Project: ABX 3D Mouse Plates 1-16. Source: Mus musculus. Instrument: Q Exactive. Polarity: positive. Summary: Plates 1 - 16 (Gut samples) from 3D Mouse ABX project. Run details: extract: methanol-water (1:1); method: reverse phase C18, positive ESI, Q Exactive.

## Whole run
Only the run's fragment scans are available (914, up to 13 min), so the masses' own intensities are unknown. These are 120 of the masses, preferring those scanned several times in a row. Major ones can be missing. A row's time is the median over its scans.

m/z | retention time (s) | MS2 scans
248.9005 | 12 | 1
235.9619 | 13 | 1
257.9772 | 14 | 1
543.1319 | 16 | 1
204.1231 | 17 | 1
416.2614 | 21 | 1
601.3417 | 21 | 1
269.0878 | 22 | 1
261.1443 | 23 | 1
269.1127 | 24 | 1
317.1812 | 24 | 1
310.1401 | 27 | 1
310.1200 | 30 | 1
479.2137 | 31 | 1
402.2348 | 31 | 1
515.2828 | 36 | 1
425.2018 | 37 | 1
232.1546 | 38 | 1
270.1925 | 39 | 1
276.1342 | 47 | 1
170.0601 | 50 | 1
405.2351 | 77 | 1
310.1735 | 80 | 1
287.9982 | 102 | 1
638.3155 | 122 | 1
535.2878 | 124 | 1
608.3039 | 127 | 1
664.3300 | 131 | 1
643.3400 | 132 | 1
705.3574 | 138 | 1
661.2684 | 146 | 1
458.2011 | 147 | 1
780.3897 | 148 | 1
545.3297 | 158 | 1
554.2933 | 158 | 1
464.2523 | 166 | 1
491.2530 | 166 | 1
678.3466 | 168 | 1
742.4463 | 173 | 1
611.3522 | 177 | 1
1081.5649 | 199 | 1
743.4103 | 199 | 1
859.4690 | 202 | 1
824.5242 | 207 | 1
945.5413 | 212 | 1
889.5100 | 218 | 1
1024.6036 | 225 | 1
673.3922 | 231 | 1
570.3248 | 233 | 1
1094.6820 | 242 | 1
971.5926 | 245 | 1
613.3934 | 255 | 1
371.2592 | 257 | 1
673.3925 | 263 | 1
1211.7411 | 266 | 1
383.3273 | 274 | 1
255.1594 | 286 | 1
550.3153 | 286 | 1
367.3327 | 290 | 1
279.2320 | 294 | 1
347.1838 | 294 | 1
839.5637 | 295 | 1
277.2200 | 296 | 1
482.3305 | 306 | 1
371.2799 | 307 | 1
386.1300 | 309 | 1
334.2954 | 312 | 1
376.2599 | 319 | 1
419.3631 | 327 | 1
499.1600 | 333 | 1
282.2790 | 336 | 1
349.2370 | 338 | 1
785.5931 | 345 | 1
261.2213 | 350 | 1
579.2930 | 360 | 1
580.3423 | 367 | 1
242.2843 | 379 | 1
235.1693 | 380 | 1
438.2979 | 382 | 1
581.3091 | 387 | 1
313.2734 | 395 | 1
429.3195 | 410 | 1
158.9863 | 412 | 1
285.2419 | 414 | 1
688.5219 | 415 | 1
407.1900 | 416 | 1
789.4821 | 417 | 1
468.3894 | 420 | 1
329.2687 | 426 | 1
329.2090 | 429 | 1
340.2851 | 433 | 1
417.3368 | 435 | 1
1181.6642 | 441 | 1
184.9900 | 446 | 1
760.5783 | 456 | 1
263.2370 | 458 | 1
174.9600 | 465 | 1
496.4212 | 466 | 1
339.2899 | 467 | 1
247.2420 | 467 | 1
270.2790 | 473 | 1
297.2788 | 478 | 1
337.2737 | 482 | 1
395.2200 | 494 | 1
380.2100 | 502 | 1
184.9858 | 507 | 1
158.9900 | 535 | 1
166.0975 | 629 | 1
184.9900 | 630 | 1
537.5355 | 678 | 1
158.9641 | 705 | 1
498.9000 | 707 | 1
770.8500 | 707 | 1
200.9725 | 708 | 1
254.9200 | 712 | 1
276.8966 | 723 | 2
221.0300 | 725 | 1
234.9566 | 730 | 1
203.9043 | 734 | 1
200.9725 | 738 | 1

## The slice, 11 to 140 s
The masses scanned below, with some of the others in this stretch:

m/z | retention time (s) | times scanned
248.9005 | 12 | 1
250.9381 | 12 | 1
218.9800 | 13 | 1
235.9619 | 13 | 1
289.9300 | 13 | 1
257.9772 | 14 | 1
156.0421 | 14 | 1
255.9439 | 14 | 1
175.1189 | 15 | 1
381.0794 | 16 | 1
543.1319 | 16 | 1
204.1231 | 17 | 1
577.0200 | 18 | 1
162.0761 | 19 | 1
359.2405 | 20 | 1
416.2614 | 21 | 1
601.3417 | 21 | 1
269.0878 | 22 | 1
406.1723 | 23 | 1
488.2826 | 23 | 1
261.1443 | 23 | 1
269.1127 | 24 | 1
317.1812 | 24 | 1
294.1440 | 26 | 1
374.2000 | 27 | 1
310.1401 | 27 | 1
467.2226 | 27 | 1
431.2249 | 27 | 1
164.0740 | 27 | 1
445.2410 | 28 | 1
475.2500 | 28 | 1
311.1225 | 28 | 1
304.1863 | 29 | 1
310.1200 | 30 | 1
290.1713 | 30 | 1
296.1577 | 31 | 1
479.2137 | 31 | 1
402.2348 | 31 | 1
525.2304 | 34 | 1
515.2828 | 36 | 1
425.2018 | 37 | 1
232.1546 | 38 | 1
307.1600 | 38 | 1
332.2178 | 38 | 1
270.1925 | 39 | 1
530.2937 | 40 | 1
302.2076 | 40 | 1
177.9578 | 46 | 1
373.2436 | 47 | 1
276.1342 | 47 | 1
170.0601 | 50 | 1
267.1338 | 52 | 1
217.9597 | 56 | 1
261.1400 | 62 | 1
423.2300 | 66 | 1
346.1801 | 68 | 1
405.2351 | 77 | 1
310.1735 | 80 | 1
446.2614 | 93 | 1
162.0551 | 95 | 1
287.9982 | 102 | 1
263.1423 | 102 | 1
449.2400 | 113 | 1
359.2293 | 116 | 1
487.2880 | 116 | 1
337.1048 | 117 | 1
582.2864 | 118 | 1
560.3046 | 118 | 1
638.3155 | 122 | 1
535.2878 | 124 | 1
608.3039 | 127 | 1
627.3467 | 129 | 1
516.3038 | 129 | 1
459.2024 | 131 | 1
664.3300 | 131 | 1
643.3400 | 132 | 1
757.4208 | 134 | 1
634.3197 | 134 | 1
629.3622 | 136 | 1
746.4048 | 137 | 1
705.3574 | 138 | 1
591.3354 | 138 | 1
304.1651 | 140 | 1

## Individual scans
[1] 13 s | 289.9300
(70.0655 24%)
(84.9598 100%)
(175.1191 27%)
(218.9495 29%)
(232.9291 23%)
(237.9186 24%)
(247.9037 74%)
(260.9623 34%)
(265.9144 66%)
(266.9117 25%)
Likely inorganic or metal-containing ion. (p = 0.65)

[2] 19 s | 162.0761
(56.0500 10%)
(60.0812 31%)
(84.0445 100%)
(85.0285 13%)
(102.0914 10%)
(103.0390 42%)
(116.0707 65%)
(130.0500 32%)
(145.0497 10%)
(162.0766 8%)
Formula C6H11NO4, ion [M+H]+. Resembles Glutamic acid gamma methyl ester (O=C(CCC(N)C(=O)O)OC) but not peak for peak; possibly an isomer.
Annotated peaks: m/z 56.0500 C3H6N+ | m/z 84.0445 C4H6NO+ loss of C2H6O3 | m/z 85.0285 C4H5O2+ loss of C2H7NO2 | m/z 103.0390 C4H7O3+ loss of C2H5NO | m/z 116.0707 C5H10NO2+ loss of CH2O2 | m/z 130.0500 C5H8NO3+ loss of CH4O | m/z 145.0497 C6H9O4+ loss of NH3 | m/z 162.0766 C6H12NO4+ (precursor)

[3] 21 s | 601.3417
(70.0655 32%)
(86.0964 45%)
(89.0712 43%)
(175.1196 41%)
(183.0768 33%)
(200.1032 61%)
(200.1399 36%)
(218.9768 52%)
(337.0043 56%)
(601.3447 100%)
By mass alone: 89.0712 C3H9N2O+, 86.0964 C5H12N+, 70.0655 C4H8N+.

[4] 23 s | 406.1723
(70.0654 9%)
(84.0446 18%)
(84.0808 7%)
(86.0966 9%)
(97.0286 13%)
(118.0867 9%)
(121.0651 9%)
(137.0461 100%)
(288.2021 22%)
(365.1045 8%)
Formula candidates: C18H24N5O6+, score 0.32. By mass alone: 137.0461 C5H5N4O+, 121.0651 C8H9O+, 118.0867 C5H12NO2+, 97.0286 C5H5O2+, 86.0966 C5H12N+, 84.0808 C5H10N+, 84.0446 C4H6NO+, 70.0654 C4H8N+.

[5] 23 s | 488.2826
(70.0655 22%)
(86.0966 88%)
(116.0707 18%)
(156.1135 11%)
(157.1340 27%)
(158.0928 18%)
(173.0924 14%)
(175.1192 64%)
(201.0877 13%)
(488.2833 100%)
Likely formula C20H37N7O7 ([M+H]+, ion C20H38N7O7+). (p = 0.95).
Annotated peaks: m/z 70.0655 C4H8N+ | m/z 86.0966 C5H12N+ | m/z 116.0707 C5H10NO2+ | m/z 156.1135 C7H14N3O+ | m/z 157.1340 C8H17N2O+ | m/z 158.0928 C6H12N3O2+ | m/z 173.0924 C7H13N2O3+ | m/z 175.1192 C6H15N4O2+ | m/z 488.2833 C20H38N7O7+ (precursor)

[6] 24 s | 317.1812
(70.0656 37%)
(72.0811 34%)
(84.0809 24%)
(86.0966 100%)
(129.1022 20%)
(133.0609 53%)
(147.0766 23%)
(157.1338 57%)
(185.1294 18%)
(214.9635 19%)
Tentatively Ile-Ala-Asn, CCC(C)C(N)C(=O)NC(C)C(=O)NC(CC(N)=O)C(=O)O or a related isomer (C13H24N4O5, [M+H]+). (p = 0.51). Class: Polypeptides.
Annotated peaks: m/z 70.0656 C4H8N+ | m/z 72.0811 C4H10N+ | m/z 84.0809 C5H10N+ | m/z 86.0966 C5H12N+ | m/z 129.1022 C6H13N2O+ | m/z 133.0609 C4H9N2O3+ | m/z 147.0766 C5H11N2O3+ | m/z 157.1338 C8H17N2O+ | m/z 185.1294 C9H17N2O2+
Chance of each structure for C13H24N4O5 [M+H]+: 0.41 Ile-Ala-Asn, CCC(C)C(N)C(=O)NC(C)C(=O)NC(CC(N)=O)C(=O)O | 0.59 something else

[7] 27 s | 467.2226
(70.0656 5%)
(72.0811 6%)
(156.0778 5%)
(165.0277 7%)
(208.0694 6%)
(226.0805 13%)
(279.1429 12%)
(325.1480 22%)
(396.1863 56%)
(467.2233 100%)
Likely formula C18H32N6O7 ([M+Na]+, ion C18H32N6NaO7+). (p = 0.91). Class: Carboxylic acids and derivatives. This ion alone may not settle the call.
Annotated peaks: m/z 70.0656 C4H8N+ | m/z 72.0811 C4H10N+ | m/z 165.0277 C5H6N2NaO3+ | m/z 208.0694 C7H11N3NaO3+ | m/z 226.0805 C7H13N3NaO4+ | m/z 279.1429 C11H20N4NaO3+ | m/z 396.1863 C15H27N5NaO6+ loss of C3H5NO | m/z 467.2233 C18H32N6NaO7+ (precursor)

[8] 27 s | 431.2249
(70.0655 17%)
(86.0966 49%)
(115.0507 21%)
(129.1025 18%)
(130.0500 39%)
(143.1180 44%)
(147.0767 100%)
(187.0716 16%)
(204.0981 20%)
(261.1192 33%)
Likely formula C17H30N6O7 ([M+H]+, ion C17H31N6O7+). (p = 0.99). Class: Polypeptides.
Annotated peaks: m/z 70.0655 C4H8N+ | m/z 86.0966 C5H12N+ | m/z 115.0507 C4H7N2O2+ | m/z 129.1025 C6H13N2O+ | m/z 130.0500 C5H8NO3+ | m/z 143.1180 C7H15N2O+ | m/z 147.0767 C5H11N2O3+ | m/z 187.0716 C7H11N2O4+ | m/z 204.0981 C7H14N3O4+ | m/z 261.1192 C9H17N4O5+
Chance of each structure for C17H30N6O7 [M+H]+: 0.10 CC(C)CC(NC(=O)CN)C(=O)NCC(=O)NCC(=O)NC(CCC(N)=O)C(=O)O (in silico) | 0.90 something else

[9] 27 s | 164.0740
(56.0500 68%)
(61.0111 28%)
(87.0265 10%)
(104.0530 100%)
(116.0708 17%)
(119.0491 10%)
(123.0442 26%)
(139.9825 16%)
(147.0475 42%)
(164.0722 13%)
C6H13NO2S, [M+H]+: Methionine methyl ester or an isomer (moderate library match). COC(=O)C(N)CCSC.
Annotated peaks: m/z 56.0500 C3H6N+ | m/z 61.0111 C2H5S+ | m/z 87.0265 C4H7S+ loss of C2H7NO2 | m/z 104.0530 C4H10NS+ loss of C2H4O2 | m/z 116.0708 C5H10NO2+ loss of CH4S | m/z 147.0475 C6H11O2S+ loss of NH3

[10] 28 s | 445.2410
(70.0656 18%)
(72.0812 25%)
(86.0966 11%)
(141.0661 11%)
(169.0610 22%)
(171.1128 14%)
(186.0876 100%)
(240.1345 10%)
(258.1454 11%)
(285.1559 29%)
Comes out with scan 7, and together they fit one molecule, C18H32N6O7, as [M+Na]+ there and [M+H]+ here. So this ion is probably C18H33N6O7+.
Annotated peaks: m/z 70.0656 C4H8N+ | m/z 72.0812 C4H10N+ | m/z 86.0966 C5H12N+ | m/z 141.0661 C6H9N2O2+ | m/z 169.0610 C7H9N2O3+ | m/z 171.1128 C8H15N2O2+ | m/z 186.0876 C7H12N3O3+ | m/z 240.1345 C11H18N3O3+ | m/z 258.1454 C11H20N3O4+ | m/z 285.1559 C12H21N4O4+
Chance of each structure for C18H32N6O7 [M+H]+: 0.15 CC(N)C(=O)NC(CC(N)=O)C(=O)NC(C(=O)NC(C)C(=O)NC(C)C(=O)O)C(C)C (in silico) | 0.85 something else

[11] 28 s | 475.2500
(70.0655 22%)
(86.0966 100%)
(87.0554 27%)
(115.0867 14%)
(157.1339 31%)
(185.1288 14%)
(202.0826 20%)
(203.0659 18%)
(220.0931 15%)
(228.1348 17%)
Likely formula C19H34N6O8 ([M+H]+, ion C19H35N6O8+). (p = 0.97).
Annotated peaks: m/z 70.0655 C4H8N+ | m/z 86.0966 C5H12N+ | m/z 87.0554 C3H7N2O+ | m/z 115.0867 C5H11N2O+ | m/z 157.1339 C8H17N2O+ | m/z 185.1288 C9H17N2O2+ | m/z 202.0826 C7H12N3O4+ | m/z 203.0659 C7H11N2O5+ | m/z 220.0931 C7H14N3O5+ | m/z 228.1348 C10H18N3O3+

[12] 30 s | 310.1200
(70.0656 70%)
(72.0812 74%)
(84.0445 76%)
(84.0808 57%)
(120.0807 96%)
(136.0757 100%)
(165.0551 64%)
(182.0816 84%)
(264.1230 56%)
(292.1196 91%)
By mass alone: 136.0757 C8H10NO+, 120.0807 C8H10N+, 84.0808 C5H10N+, 84.0445 C4H6NO+, 72.0812 C4H10N+, 70.0656 C4H8N+.

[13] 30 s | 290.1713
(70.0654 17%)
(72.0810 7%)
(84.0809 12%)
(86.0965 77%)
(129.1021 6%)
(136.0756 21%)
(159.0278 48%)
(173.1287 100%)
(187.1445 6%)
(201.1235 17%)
Tentative composition C12H24N3O5+. (p = 0.52).
Annotated peaks: m/z 70.0654 C4H8N+ | m/z 72.0810 C4H10N+ | m/z 84.0809 C5H10N+ | m/z 86.0965 C5H12N+ | m/z 129.1021 C6H13N2O+ | m/z 136.0756 C8H10NO+ | m/z 159.0278 C4H5N3O4+• | m/z 173.1287 C8H17N2O2+ | m/z 187.1445 C9H19N2O2+ | m/z 201.1235 C9H17N2O3+ loss of C3H7NO2
Chance of each structure for C12H23N3O5 [M+H]+: 0.15 Ile-Ser-Ala, CCC(C)C(N)C(=O)NC(CO)C(=O)NC(C)C(=O)O | 0.07 Ser-Leu-Ala, CC(C)CC(NC(=O)C(N)CO)C(=O)NC(C)C(=O)O | 0.04 Leu-Ser-Ala, CC(C)CC(N)C(=O)NC(CO)C(=O)NC(C)C(=O)O | 0.74 something else

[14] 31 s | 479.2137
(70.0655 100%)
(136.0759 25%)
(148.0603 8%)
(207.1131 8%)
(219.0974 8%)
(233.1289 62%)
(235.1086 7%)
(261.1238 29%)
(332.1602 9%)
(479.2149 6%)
Likely formula C22H30N4O8 ([M+H]+, ion C22H31N4O8+). (p = 0.99). Class: Polypeptides.
Annotated peaks: m/z 70.0655 C4H8N+ | m/z 136.0759 C8H10NO+ | m/z 148.0603 C5H10NO4+ | m/z 207.1131 C11H15N2O2+ | m/z 219.0974 C8H15N2O5+ | m/z 233.1289 C13H17N2O2+ | m/z 235.1086 C12H15N2O3+ | m/z 261.1238 C14H17N2O3+ | m/z 332.1602 C17H22N3O4+ | m/z 479.2149 C22H31N4O8+ (precursor)
Chance of each structure for C22H30N4O8 [M+H]+: 0.21 CC(NC(=O)C(Cc1ccc(O)cc1)NC(=O)C1CCCN1)C(=O)NC(CCC(=O)O)C(=O)O (in silico) | 0.79 something else

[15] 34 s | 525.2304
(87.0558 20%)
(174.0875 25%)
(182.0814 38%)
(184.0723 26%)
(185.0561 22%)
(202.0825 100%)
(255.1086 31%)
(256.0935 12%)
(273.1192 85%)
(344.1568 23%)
Likely formula C22H32N6O9 ([M+H]+, ion C22H33N6O9+). (p = 0.96). Class: Polypeptides.
Annotated peaks: m/z 87.0558 C3H7N2O+ | m/z 174.0875 C6H12N3O3+ | m/z 182.0814 C9H12NO3+ | m/z 185.0561 C7H9N2O4+ | m/z 202.0825 C7H12N3O4+ | m/z 256.0935 C10H14N3O5+ | m/z 344.1568 C13H22N5O6+
Chance of each structure for C22H32N6O9 [M+H]+: 0.21 CC(NC(=O)C(C)NC(=O)C(CO)NC(=O)C(N)CC(N)=O)C(=O)NC(Cc1ccc(O)cc1)C(=O)O (in silico) | 0.79 something else

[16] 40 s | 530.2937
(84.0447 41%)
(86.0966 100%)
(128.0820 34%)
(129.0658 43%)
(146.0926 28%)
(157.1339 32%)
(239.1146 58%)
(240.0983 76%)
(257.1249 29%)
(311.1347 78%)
Likely formula C22H39N7O8 ([M+H]+, ion C22H40N7O8+). (p = 0.97). Class: Polypeptides.
Annotated peaks: m/z 84.0447 C4H6NO+ | m/z 86.0966 C5H12N+ | m/z 128.0820 C5H10N3O+ | m/z 129.0658 C5H9N2O2+ | m/z 146.0926 C5H12N3O2+ | m/z 157.1339 C8H17N2O+ | m/z 239.1146 C10H15N4O3+ | m/z 240.0983 C10H14N3O4+ | m/z 257.1249 C10H17N4O4+ | m/z 311.1347 C13H19N4O5+

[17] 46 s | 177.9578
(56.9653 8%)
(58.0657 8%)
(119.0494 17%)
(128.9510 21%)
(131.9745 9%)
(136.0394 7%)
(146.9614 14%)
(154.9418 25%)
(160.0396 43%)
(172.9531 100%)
Likely inorganic or metal-containing ion. (p = 0.80)

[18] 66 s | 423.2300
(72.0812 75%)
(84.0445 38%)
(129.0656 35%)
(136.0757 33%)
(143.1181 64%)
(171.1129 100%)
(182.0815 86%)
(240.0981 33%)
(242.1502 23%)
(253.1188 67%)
By mass alone: 171.1129 C8H15N2O2+, 143.1181 C7H15N2O+, 136.0757 C8H10NO+, 129.0656 C5H9N2O2+, 84.0445 C4H6NO+, 72.0812 C4H10N+.

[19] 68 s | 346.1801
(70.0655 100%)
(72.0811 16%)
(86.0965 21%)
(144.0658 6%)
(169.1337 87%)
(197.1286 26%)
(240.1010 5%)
Likely formula C15H27N3O4S ([M+H]+, ion C15H28N3O4S+). (p = 0.96). Class: Carboxylic acids and derivatives.
Annotated peaks: m/z 70.0655 C4H8N+ | m/z 72.0811 C4H10N+ | m/z 86.0965 C5H12N+ | m/z 144.0658 C6H10NO3+ | m/z 169.1337 C9H17N2O+ | m/z 197.1286 C10H17N2O2+ | m/z 240.1010 C7H18N3O4S+
Chance of each structure for C15H27N3O4S [M+H]+: 0.41 Pro-Val-Met, CSCCC(NC(=O)C(NC(=O)C1CCCN1)C(C)C)C(=O)O | 0.59 something else

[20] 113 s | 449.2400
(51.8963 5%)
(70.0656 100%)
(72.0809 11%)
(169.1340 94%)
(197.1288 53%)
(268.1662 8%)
Likely formula C22H32N4O6 ([M+H]+, ion C22H33N4O6+). (p = 0.99). Class: Polypeptides.
Annotated peaks: m/z 70.0656 C4H8N+ | m/z 72.0809 C4H10N+ | m/z 169.1340 C9H17N2O+ | m/z 197.1288 C10H17N2O2+ | m/z 268.1662 C13H22N3O3+
Chance of each structure for C22H32N4O6 [M+H]+: 0.22 CC(NC(=O)C(NC(=O)C1CCCN1)C(C)C)C(=O)NC(Cc1ccc(O)cc1)C(=O)O (in silico) | 0.78 something else

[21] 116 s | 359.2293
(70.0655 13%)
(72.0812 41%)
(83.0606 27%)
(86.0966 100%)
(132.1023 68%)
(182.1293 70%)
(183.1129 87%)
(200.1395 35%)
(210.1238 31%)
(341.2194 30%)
Tentatively Gln-Val-Leu, CC(C)CC(NC(=O)C(NC(=O)C(N)CCC(N)=O)C(C)C)C(=O)O or a related isomer (C16H30N4O5, [M+H]+). (p = 0.51).
Annotated peaks: m/z 70.0655 C4H8N+ | m/z 72.0812 C4H10N+ | m/z 83.0606 C4H7N2+ | m/z 86.0966 C5H12N+ | m/z 132.1023 C6H14NO2+ | m/z 182.1293 C9H16N3O+ | m/z 183.1129 C9H15N2O2+ | m/z 200.1395 C9H18N3O2+ | m/z 210.1238 C10H16N3O2+ | m/z 341.2194 C16H29N4O4+ loss of H2O
Chance of each structure for C16H30N4O5 [M+H]+: 0.33 Gln-Val-Leu, CC(C)CC(NC(=O)C(NC(=O)C(N)CCC(N)=O)C(C)C)C(=O)O | 0.12 Gln-Val-Ile, CCC(C)C(NC(=O)C(NC(=O)C(N)CCC(N)=O)C(C)C)C(=O)O | 0.55 something else

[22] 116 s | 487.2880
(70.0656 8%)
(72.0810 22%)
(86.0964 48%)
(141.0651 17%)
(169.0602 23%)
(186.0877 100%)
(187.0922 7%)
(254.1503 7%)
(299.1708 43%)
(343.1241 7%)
Likely formula C21H38N6O7 ([M+H]+, ion C21H39N6O7+). (p = 0.82). Class: Polypeptides. This scan alone may not settle the call.
Annotated peaks: m/z 70.0656 C4H8N+ | m/z 72.0810 C4H10N+ | m/z 86.0964 C5H12N+ | m/z 169.0602 C7H9N2O3+ | m/z 186.0877 C7H12N3O3+ | m/z 254.1503 C12H20N3O3+

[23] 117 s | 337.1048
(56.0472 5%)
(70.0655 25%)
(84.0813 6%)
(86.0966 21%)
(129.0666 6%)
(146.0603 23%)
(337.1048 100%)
Formula candidates: C16H13N6O3+, score 0.21. By mass alone: 129.0666 C5H9N2O2+, 86.0966 C5H12N+, 84.0813 C5H10N+, 70.0655 C4H8N+.

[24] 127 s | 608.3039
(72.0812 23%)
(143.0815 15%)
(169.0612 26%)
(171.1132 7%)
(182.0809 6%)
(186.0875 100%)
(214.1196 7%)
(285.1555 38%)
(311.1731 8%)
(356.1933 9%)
By mass alone: 171.1132 C8H15N2O2+, 169.0612 C7H9N2O3+, 143.0815 C6H11N2O2+, 72.0812 C4H10N+.

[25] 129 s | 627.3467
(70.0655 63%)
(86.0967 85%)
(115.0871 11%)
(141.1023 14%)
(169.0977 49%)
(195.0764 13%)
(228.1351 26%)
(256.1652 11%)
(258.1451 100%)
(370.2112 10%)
Tentative composition C27H47N8O9+. This ion alone may not settle the call. (p = 0.70).
Annotated peaks: m/z 70.0655 C4H8N+ | m/z 86.0967 C5H12N+ | m/z 115.0871 C5H11N2O+ | m/z 141.1023 C7H13N2O+ | m/z 169.0977 C8H13N2O2+ | m/z 195.0764 C9H11N2O3+ | m/z 228.1351 C10H18N3O3+ | m/z 256.1652 C12H22N3O3+ | m/z 258.1451 C11H20N3O4+

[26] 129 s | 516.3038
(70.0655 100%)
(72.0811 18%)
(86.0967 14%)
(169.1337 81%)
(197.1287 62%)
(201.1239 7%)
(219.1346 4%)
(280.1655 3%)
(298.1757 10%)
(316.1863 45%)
Likely formula C23H41N5O8 ([M+H]+, ion C23H42N5O8+). (p = 0.99). Class: Polypeptides.
Annotated peaks: m/z 70.0655 C4H8N+ | m/z 72.0811 C4H10N+ | m/z 86.0967 C5H12N+ | m/z 169.1337 C9H17N2O+ | m/z 197.1287 C10H17N2O2+ | m/z 201.1239 C9H17N2O3+ | m/z 298.1757 C14H24N3O4+ | m/z 316.1863 C14H26N3O5+

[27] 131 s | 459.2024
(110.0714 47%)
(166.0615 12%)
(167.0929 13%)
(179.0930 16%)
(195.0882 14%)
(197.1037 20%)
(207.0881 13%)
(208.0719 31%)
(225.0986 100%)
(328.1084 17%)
Likely formula C18H30N6O6S ([M+H]+, ion C18H31N6O6S+). (p = 0.96). Class: Polypeptides.
Annotated peaks: m/z 110.0714 C5H8N3+ | m/z 166.0615 C7H8N3O2+ | m/z 167.0929 C7H11N4O+ | m/z 179.0930 C8H11N4O+ | m/z 195.0882 C8H11N4O2+ | m/z 197.1037 C8H13N4O2+ | m/z 207.0881 C9H11N4O2+ | m/z 208.0719 C9H10N3O3+ | m/z 225.0986 C9H13N4O3+ | m/z 328.1084 C12H18N5O4S+
Chance of each structure for C18H30N6O6S [M+H]+: 0.08 CCC(C)C(NC(=O)C(CS)NC(=O)C(Cc1cnc[nH]1)NC(=O)C(N)CO)C(=O)O (in silico) | 0.07 CC(C)CC(NC(=O)C(CS)NC(=O)C(Cc1cnc[nH]1)NC(=O)C(N)CO)C(=O)O (in silico) | 0.85 something else

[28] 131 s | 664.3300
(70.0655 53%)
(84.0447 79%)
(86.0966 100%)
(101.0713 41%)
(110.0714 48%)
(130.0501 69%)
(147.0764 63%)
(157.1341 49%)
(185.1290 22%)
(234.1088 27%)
Likely formula C30H45N7O10 ([M+H]+, ion C30H46N7O10+). (p = 0.83). Class: Polypeptides. This scan alone may not settle the call.
Annotated peaks: m/z 70.0655 C4H8N+ | m/z 84.0447 C4H6NO+ | m/z 86.0966 C5H12N+ | m/z 101.0713 C4H9N2O+ | m/z 110.0714 C5H8N3+ | m/z 130.0501 C5H8NO3+ | m/z 147.0764 C5H11N2O3+ | m/z 157.1341 C8H17N2O+ | m/z 185.1290 C9H17N2O2+ | m/z 234.1088 C8H16N3O5+
Chance of each structure for C30H45N7O10 [M+H]+: 0.14 CC(C)CC(N)C(=O)NC(CC(N)=O)C(=O)NC(CO)C(=O)N1CCCC1C(=O)NC(C)C(=O)NC(Cc1ccc(O)cc1)C(=O)O (in silico) | 0.86 something else

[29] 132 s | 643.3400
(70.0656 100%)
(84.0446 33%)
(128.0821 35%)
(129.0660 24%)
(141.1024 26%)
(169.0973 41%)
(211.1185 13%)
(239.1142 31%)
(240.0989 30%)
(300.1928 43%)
Likely formula C27H46N8O10 ([M+H]+, ion C27H47N8O10+). (p = 0.97). Class: Polypeptides.
Annotated peaks: m/z 70.0656 C4H8N+ | m/z 84.0446 C4H6NO+ | m/z 128.0821 C5H10N3O+ | m/z 129.0660 C5H9N2O2+ | m/z 141.1024 C7H13N2O+ | m/z 169.0973 C8H13N2O2+ | m/z 239.1142 C10H15N4O3+

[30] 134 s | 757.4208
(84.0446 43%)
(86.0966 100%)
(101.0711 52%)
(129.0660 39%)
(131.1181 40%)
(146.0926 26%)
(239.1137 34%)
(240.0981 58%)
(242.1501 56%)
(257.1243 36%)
By mass alone: 146.0926 C5H12N3O2+, 131.1181 C6H15N2O+, 129.0660 C5H9N2O2+, 101.0711 C4H9N2O+, 86.0966 C5H12N+, 84.0446 C4H6NO+.

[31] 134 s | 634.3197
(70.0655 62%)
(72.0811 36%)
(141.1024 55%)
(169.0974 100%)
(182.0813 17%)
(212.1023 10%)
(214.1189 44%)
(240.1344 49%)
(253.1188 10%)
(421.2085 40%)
Likely formula C29H43N7O9 ([M+H]+, ion C29H44N7O9+). (p = 0.89).
Annotated peaks: m/z 70.0655 C4H8N+ | m/z 72.0811 C4H10N+ | m/z 141.1024 C7H13N2O+ | m/z 169.0974 C8H13N2O2+ | m/z 182.0813 C9H12NO3+ | m/z 212.1023 C7H12N6O2+• | m/z 214.1189 C9H16N3O3+ | m/z 240.1344 C11H18N3O3+ | m/z 253.1188 C12H17N2O4+ | m/z 421.2085 C20H29N4O6+
Chance of each structure for C29H43N7O9 [M+H]+: 0.17 CC(NC(=O)C(C)NC(=O)C1CCCN1C(=O)C(CC(N)=O)NC(=O)C(N)C(C)C)C(=O)NC(Cc1ccc(O)cc1)C(=O)O (in silico) | 0.83 something else

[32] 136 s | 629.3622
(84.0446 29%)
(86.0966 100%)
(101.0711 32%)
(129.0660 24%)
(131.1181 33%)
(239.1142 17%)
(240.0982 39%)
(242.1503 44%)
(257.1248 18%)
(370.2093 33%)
Likely formula C27H48N8O9 ([M+H]+, ion C27H49N8O9+). (p = 0.88).
Annotated peaks: m/z 84.0446 C4H6NO+ | m/z 86.0966 C5H12N+ | m/z 101.0711 C4H9N2O+ | m/z 129.0660 C5H9N2O2+ | m/z 131.1181 C6H15N2O+ | m/z 239.1142 C10H15N4O3+ | m/z 240.0982 C10H14N3O4+ | m/z 242.1503 C11H20N3O3+ | m/z 257.1248 C10H17N4O4+ | m/z 370.2093 C16H28N5O5+

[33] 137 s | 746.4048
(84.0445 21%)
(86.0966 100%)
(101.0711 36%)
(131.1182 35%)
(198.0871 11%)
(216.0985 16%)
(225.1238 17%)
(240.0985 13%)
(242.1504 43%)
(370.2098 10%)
By mass alone: 131.1182 C6H15N2O+, 101.0711 C4H9N2O+, 86.0966 C5H12N+, 84.0445 C4H6NO+.

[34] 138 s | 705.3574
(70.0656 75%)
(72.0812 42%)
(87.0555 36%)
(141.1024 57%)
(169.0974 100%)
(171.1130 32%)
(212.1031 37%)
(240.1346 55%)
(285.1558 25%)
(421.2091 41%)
Tentative composition C32H49N8O10+. This ion alone may not settle the call. (p = 0.71).
Annotated peaks: m/z 70.0656 C4H8N+ | m/z 72.0812 C4H10N+ | m/z 87.0555 C3H7N2O+ | m/z 141.1024 C7H13N2O+ | m/z 169.0974 C8H13N2O2+ | m/z 171.1130 C8H15N2O2+ | m/z 212.1031 C9H14N3O3+ | m/z 240.1346 C11H18N3O3+

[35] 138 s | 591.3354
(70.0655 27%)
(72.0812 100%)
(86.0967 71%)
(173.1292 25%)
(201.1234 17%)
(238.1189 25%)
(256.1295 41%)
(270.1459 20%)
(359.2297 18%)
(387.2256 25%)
Tentative composition C25H47N6O10+. This ion alone may not settle the call. (p = 0.62).
Annotated peaks: m/z 70.0655 C4H8N+ | m/z 72.0812 C4H10N+ | m/z 86.0967 C5H12N+ | m/z 173.1292 C8H17N2O2+ | m/z 201.1234 C9H17N2O3+ | m/z 238.1189 C11H16N3O3+ | m/z 256.1295 C11H18N3O4+ | m/z 270.1459 C12H20N3O4+ | m/z 359.2297 C16H31N4O5+

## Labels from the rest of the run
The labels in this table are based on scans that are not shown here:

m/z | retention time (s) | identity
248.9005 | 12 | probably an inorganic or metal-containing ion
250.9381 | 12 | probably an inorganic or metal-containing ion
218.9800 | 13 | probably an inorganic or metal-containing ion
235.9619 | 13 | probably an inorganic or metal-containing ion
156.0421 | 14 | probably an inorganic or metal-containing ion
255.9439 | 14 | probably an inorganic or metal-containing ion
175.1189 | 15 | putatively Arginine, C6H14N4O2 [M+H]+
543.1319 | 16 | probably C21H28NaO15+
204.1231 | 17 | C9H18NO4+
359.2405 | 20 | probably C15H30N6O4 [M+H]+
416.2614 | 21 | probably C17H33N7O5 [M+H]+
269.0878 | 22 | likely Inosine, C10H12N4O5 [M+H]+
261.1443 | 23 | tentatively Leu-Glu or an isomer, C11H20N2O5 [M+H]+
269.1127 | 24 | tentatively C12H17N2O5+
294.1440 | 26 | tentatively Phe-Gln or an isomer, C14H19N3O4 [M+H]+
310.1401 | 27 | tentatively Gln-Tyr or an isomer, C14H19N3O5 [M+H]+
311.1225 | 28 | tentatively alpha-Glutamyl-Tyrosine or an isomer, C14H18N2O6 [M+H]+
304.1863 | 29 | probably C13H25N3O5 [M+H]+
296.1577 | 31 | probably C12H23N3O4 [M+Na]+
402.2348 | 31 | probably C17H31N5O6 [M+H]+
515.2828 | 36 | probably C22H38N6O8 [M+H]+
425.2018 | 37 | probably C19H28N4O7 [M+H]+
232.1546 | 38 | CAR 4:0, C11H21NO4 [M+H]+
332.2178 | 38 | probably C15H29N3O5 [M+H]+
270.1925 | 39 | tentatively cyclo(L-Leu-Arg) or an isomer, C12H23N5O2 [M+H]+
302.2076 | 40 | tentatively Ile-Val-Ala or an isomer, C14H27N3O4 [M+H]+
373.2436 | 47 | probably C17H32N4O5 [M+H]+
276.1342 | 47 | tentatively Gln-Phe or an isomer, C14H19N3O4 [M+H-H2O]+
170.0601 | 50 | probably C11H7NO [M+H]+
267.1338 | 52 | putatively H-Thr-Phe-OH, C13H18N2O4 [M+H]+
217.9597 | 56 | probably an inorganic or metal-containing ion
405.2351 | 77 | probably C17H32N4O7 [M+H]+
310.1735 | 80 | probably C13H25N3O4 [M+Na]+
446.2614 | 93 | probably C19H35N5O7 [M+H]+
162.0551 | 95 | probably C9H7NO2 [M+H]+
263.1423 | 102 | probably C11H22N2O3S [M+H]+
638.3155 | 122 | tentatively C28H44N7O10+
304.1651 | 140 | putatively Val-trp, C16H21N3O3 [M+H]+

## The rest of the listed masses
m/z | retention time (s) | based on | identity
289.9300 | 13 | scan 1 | probably an inorganic or metal-containing ion
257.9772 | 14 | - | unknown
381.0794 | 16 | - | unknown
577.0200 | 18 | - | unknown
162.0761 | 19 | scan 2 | tentatively Glutamic acid gamma methyl ester or an isomer, C6H11NO4 [M+H]+
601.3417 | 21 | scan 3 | unknown
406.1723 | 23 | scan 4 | unknown
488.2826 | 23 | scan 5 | probably C20H37N7O7 [M+H]+
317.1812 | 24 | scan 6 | tentatively Ile-Ala-Asn or an isomer, C13H24N4O5 [M+H]+
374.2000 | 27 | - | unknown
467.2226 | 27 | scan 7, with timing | probably [M+Na]+ of the molecule that gives 445.2410 (C18H32N6O7)
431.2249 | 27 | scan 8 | probably C17H30N6O7 [M+H]+
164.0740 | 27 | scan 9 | tentatively Methionine methyl ester or an isomer, C6H13NO2S [M+H]+
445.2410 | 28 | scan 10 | probably C18H32N6O7 [M+H]+
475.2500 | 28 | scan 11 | probably C19H34N6O8 [M+H]+
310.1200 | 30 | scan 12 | unknown
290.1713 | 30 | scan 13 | tentatively C12H24N3O5+
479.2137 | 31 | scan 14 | probably C22H30N4O8 [M+H]+
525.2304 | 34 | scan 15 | probably C22H32N6O9 [M+H]+
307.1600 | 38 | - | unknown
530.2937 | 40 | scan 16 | probably C22H39N7O8 [M+H]+
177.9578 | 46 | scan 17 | probably an inorganic or metal-containing ion
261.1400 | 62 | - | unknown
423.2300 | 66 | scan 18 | unknown
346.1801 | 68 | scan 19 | probably C15H27N3O4S [M+H]+
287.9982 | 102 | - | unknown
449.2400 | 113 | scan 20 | probably C22H32N4O6 [M+H]+
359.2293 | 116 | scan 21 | tentatively Gln-Val-Leu or an isomer, C16H30N4O5 [M+H]+
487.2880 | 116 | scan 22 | probably C21H38N6O7 [M+H]+
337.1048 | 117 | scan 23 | unknown
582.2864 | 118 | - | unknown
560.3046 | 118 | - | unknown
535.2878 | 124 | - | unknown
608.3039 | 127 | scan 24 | unknown
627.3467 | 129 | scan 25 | tentatively C27H47N8O9+
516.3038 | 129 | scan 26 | probably C23H41N5O8 [M+H]+
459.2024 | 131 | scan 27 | probably C18H30N6O6S [M+H]+
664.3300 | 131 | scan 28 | probably C30H45N7O10 [M+H]+
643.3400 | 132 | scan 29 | probably C27H46N8O10 [M+H]+
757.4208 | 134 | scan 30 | unknown
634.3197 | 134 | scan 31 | probably C29H43N7O9 [M+H]+
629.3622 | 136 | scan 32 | probably C27H48N8O9 [M+H]+
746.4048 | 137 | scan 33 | unknown
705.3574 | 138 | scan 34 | tentatively C32H49N8O10+
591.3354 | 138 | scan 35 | tentatively C25H47N6O10+

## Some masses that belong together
- At 28 s, 2 masses probably come from one molecule, C18H32N6O7: 445.2410 [M+H]+ and 467.2226 [M+Na]+.